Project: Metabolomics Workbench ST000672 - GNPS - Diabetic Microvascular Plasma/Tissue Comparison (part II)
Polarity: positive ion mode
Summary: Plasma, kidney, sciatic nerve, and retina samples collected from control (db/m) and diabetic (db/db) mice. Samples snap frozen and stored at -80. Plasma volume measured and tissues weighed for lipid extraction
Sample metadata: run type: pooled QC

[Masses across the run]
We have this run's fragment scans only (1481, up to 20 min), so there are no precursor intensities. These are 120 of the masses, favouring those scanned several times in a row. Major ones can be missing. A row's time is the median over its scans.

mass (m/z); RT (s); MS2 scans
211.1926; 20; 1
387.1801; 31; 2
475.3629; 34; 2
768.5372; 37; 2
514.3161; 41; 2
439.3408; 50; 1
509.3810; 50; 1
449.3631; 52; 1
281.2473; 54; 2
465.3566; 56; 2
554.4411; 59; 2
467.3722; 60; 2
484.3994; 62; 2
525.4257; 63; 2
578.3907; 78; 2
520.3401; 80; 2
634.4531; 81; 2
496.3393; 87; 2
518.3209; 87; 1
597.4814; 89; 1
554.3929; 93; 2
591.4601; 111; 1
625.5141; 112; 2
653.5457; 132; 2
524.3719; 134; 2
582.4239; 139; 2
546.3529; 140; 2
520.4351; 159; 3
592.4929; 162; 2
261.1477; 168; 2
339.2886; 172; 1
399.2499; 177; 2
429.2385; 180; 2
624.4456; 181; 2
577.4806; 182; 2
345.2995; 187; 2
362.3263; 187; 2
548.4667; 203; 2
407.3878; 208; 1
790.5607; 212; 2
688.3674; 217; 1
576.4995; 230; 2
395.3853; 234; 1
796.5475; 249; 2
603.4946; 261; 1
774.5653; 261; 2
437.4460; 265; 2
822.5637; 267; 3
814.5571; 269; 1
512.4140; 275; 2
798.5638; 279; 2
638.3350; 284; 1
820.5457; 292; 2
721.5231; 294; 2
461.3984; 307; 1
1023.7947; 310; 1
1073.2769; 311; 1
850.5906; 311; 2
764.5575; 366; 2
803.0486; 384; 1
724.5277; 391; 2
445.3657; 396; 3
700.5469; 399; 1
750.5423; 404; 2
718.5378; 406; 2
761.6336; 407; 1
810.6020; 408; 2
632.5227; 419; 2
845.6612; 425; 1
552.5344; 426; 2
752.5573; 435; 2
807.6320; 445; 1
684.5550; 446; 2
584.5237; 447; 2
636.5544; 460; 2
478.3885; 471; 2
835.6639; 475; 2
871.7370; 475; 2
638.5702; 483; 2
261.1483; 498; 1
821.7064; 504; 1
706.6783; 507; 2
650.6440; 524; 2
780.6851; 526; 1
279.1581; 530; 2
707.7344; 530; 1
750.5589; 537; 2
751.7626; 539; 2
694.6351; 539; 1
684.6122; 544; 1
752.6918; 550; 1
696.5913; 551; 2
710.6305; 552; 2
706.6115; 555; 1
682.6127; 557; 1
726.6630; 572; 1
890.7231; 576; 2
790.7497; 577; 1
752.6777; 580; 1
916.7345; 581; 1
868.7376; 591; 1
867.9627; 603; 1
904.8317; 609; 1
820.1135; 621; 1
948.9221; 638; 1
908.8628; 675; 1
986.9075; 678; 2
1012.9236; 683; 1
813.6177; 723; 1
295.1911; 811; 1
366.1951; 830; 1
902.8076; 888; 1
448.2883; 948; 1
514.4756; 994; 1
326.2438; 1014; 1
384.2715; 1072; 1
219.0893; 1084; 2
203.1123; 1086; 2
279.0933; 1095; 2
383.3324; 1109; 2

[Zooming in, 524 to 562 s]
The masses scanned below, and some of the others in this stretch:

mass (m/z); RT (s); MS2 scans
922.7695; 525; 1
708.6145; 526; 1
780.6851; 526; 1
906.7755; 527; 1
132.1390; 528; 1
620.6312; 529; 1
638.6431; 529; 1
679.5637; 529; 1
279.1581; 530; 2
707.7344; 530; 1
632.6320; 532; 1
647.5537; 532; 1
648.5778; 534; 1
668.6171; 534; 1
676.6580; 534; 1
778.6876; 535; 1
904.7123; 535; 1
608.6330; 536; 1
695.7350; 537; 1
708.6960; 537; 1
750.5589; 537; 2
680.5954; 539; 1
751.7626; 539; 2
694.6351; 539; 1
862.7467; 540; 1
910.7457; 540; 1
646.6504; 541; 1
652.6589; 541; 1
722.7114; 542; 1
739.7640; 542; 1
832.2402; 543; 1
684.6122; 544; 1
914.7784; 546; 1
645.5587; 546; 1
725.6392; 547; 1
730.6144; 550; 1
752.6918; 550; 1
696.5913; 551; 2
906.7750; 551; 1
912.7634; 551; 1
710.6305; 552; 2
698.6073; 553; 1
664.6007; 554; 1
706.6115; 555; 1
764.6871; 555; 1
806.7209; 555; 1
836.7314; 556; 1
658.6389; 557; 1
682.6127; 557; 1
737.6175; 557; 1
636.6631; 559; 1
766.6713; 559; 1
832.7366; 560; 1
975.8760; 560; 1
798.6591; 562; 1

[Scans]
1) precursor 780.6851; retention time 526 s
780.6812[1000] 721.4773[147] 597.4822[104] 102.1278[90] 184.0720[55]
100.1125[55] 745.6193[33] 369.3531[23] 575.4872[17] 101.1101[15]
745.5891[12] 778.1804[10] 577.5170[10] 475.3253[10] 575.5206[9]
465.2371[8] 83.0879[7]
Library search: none. No confident formula. By mass alone: 102.1278 C6H16N+, 100.1125 C6H14N+.

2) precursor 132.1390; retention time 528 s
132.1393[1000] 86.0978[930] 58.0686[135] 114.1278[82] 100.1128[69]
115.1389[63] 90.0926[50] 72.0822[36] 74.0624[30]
The ion is C7H18NO+. This scan alone may not settle the call.

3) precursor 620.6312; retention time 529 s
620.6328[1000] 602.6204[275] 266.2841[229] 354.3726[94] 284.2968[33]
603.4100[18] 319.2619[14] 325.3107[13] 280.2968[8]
The ion is C41H82NO2+.
Fragment ions:
  620.6328 C41H82NO2+ (precursor)
  354.3726 C23H48NO+
  325.3107 C21H41O2+
  284.2968 C18H38NO+
  266.2841 C18H36N+
Structure candidates for C41H81NO2 [M+H]+, most likely first:
  0.21 CCCCCCCCCCCCCC=CC(O)C(C)NC(=O)CCCCCCCCCCCCCCCCCCCCCC (in silico)
  0.79 other

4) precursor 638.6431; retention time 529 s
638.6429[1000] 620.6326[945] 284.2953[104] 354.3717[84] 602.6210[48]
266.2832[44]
Probably Cer 41:0;O2, C41H83NO3, as [M+H]+.
Fragment ions:
  638.6429 C41H84NO3+ (precursor)
  620.6326 C41H82NO2+ (loss of H2O)
  602.6210 C41H80NO+ (loss of 2 H2O)
  354.3717 C23H48NO+
  284.2953 C18H38NO+
  266.2832 C18H36N+

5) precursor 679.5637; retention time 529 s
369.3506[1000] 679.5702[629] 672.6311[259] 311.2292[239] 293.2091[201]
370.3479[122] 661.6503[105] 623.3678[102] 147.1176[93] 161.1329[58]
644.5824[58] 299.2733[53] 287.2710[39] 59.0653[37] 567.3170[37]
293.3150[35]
Tentative composition C45H75O4+. Another ion of the same compound would help confirm this.

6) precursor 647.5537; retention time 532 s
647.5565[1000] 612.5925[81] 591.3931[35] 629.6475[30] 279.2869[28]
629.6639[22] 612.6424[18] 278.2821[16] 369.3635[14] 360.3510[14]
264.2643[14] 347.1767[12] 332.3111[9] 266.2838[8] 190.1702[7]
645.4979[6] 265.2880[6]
Tentative composition C39H76NaO5+. Another ion of the same compound would help confirm this.

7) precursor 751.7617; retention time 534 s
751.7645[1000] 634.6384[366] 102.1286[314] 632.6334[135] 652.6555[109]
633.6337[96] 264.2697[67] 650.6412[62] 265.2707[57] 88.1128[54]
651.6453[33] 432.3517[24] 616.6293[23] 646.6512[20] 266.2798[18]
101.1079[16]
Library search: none. Ranked ion formulas (unconfirmed): C48H99N2O3+ 0.15. By mass alone: 102.1286 C6H16N+, 88.1128 C5H14N+.

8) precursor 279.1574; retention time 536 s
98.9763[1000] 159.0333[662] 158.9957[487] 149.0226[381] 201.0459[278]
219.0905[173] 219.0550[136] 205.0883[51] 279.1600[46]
Probably not a sample metabolite as such: calcium adduct ion, CaC10H27N2O4+.

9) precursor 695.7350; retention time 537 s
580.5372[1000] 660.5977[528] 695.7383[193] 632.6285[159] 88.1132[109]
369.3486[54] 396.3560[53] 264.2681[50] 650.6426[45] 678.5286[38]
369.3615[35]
Likely inorganic or metal-containing ion.

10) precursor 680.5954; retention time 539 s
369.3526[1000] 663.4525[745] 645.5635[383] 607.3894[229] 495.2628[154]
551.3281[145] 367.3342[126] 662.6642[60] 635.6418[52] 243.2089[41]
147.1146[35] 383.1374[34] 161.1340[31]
Tentative composition C45H78NO3+. This scan alone may not settle the call.
Fragment ions:
  645.5635 C45H73O2+ (loss of H2O + NH3)
  369.3526 C27H45+
  367.3342 C27H43+

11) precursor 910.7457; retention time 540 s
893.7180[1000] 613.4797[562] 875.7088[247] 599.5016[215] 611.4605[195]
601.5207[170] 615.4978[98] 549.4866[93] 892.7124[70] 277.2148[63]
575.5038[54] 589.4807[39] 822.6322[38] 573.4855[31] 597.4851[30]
The ion is C57H100NO7+.

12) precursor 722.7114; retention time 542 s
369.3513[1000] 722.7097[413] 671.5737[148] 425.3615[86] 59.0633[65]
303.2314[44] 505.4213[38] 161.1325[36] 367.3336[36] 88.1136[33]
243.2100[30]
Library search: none. Ranked ion formulas (unconfirmed): C50H92NO+ 0.18.

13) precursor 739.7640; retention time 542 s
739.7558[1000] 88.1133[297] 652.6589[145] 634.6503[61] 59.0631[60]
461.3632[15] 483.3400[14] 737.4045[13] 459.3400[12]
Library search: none. Ranked ion formulas (unconfirmed): C47H99N2O3+ 0.16. By mass alone: 88.1133 C5H14N+.

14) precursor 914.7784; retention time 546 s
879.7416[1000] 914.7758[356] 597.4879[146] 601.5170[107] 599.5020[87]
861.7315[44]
Tentative composition C57H104NO7+.
Fragment ions:
  914.7758 C57H104NO7+ (precursor)
  879.7416 C57H99O6+ (loss of H2O + NH3)
  861.7315 C57H97O5+ (loss of 2 H2O + NH3)
  601.5170 C39H69O4+
  599.5020 C39H67O4+
  597.4879 C39H65O4+

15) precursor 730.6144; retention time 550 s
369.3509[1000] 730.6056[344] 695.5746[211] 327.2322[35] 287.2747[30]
Probably CE 22:6;O, C49H76O3, as [M+NH4]+.
Fragment ions:
  695.5746 C49H75O2+ (loss of H2O + NH3)
  369.3509 C27H45+

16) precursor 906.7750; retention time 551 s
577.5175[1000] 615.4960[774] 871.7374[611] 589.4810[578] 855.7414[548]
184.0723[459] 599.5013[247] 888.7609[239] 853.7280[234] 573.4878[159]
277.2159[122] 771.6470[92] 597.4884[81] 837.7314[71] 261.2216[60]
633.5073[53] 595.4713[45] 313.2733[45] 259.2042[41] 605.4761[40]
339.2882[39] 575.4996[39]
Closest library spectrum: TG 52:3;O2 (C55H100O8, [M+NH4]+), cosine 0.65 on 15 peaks; too weak to name it. No confident formula. Precursor loses H2O + NH3 to 871.7374.

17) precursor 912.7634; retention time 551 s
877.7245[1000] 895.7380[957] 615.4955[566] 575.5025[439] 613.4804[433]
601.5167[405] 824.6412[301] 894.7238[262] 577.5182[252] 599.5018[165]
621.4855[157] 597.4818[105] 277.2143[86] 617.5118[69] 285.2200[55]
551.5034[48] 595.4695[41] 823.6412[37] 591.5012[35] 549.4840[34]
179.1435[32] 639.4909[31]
Tentative composition C57H102NO7+.
Fragment ions:
  895.7380 C57H99O7+ (loss of NH3)
  877.7245 C57H97O6+ (loss of H2O + NH3)
  617.5118 C39H69O5+
  615.4955 C39H67O5+
  613.4804 C39H65O5+
  601.5167 C39H69O4+
  599.5018 C39H67O4+
  595.4695 C39H63O4+
  577.5182 C37H69O4+
  575.5025 C37H67O4+
  551.5034 C35H67O4+
  285.2200 C20H29O+

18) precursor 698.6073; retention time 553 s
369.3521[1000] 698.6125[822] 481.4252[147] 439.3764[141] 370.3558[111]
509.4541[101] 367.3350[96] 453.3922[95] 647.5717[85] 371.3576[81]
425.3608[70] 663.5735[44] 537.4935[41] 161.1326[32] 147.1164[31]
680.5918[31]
Ion C45H80NO4+, likely [M+NH4]+ of C45H76O4; structure open.
Fragment ions:
  698.6125 C45H80NO4+ (precursor)
  663.5735 C45H75O3+ (loss of H2O + NH3)
  509.4541 C32H61O4+ (loss of C13H19N)
  481.4252 C30H57O4+
  453.3922 C28H53O4+
  439.3764 C27H51O4+
  425.3608 C26H49O4+
  369.3521 C27H45+
  367.3350 C27H43+

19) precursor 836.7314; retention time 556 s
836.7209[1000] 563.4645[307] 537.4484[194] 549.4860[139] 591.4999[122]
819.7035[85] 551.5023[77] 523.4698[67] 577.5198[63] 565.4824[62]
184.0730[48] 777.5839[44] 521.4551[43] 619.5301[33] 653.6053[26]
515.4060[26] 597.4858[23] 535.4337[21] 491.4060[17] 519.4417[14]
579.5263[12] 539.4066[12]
Ion C51H98NO7+, likely [M+NH4]+ of C51H94O7; structure open.
Fragment ions:
  819.7035 C51H95O7+ (loss of NH3)
  653.6053 C41H81O5+ (loss of C10H17NO2)
  619.5301 C39H71O5+
  591.4999 C37H67O5+
  577.5198 C37H69O4+
  565.4824 C35H65O5+
  563.4645 C35H63O5+
  551.5023 C35H67O4+
  549.4860 C35H65O4+
  535.4337 C33H59O5+
  523.4698 C33H63O4+
  521.4551 C33H61O4+
  519.4417 C33H59O4+

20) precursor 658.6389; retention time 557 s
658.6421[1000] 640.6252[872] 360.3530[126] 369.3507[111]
Likely inorganic or metal-containing ion. This scan alone may not settle the call.

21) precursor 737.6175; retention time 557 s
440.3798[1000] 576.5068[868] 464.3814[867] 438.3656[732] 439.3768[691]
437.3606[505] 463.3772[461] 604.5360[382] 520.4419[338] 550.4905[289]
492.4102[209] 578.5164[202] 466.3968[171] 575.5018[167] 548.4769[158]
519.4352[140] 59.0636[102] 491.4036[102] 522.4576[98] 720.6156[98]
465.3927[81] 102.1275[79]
Tentative composition C47H81N2O4+. Another ion of the same compound would help confirm this.

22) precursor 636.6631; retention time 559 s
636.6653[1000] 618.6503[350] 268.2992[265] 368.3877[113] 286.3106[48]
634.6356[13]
The ion is C42H86NO2+.
Fragment ions:
  636.6653 C42H86NO2+ (precursor)
  368.3877 C24H50NO+
  286.3106 C18H40NO+
  268.2992 C18H38N+

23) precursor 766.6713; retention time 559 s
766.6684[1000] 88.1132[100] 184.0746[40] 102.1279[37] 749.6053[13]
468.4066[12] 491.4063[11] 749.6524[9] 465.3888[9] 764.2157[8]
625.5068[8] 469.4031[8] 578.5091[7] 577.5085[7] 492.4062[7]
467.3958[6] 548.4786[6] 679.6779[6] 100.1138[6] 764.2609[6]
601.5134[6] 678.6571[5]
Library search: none. No confident formula. By mass alone: 102.1279 C6H16N+, 88.1132 C5H14N+.

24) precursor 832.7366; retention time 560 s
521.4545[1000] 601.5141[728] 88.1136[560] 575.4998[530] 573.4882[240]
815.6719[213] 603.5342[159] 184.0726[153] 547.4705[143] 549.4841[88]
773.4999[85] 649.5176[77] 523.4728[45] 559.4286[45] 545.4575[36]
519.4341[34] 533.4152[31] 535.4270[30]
Tentative composition C52H98NO6+. This spectrum alone may not be enough to confirm it.

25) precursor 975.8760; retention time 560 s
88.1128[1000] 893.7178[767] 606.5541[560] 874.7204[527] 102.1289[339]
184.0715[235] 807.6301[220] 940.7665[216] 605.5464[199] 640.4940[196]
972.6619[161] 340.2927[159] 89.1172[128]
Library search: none. No confident formula. By mass alone: 102.1289 C6H16N+, 88.1128 C5H14N+.

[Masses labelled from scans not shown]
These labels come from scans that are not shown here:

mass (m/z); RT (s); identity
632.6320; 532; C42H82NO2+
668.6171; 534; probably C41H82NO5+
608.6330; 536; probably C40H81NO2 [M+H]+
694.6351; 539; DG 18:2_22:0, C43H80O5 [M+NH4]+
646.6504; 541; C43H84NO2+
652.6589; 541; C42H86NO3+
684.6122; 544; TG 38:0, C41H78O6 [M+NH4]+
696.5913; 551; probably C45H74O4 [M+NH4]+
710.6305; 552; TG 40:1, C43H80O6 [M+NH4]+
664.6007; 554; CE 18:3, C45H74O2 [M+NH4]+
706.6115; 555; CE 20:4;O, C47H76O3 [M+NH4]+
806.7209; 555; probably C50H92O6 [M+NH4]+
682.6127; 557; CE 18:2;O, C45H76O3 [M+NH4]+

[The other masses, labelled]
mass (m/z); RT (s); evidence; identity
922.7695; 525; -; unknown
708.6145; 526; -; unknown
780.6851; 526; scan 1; unknown
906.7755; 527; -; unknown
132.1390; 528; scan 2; probably C7H18NO+
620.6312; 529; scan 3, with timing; probably [M+H-H2O]+ of the molecule that gives 638.6431 (likely Cer 41:0;O2)
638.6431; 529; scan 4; likely Cer 41:0;O2, C41H83NO3 [M+H]+
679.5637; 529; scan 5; tentatively C45H75O4+
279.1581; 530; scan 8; probably a calcium adduct ion
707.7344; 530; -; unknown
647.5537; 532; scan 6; tentatively C39H76NaO5+
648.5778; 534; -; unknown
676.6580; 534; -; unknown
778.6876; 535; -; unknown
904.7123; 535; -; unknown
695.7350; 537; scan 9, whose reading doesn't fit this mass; unknown
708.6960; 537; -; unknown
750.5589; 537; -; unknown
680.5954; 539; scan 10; tentatively C45H78NO3+
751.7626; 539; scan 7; unknown
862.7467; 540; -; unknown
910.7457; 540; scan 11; probably C57H100NO7+
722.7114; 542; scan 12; unknown
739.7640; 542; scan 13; unknown
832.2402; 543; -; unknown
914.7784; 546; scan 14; tentatively C57H104NO7+
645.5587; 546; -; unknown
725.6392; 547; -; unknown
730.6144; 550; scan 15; likely CE 22:6;O, C49H76O3 [M+NH4]+
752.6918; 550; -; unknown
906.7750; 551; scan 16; unknown
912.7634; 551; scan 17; tentatively C57H102NO7+
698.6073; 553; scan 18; probably C45H76O4 [M+NH4]+
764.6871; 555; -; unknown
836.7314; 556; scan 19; probably C51H94O7 [M+NH4]+
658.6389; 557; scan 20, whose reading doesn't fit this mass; unknown
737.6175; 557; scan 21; tentatively C47H81N2O4+
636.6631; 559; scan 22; C42H86NO2+
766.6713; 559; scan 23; unknown
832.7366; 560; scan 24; tentatively C52H98NO6+
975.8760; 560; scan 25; unknown
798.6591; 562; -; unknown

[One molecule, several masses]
- At 529 s, 2 masses probably come from one molecule, likely Cer 41:0;O2 (C41H83NO3): 638.6431 [M+H]+ and 620.6312 [M+H-H2O]+.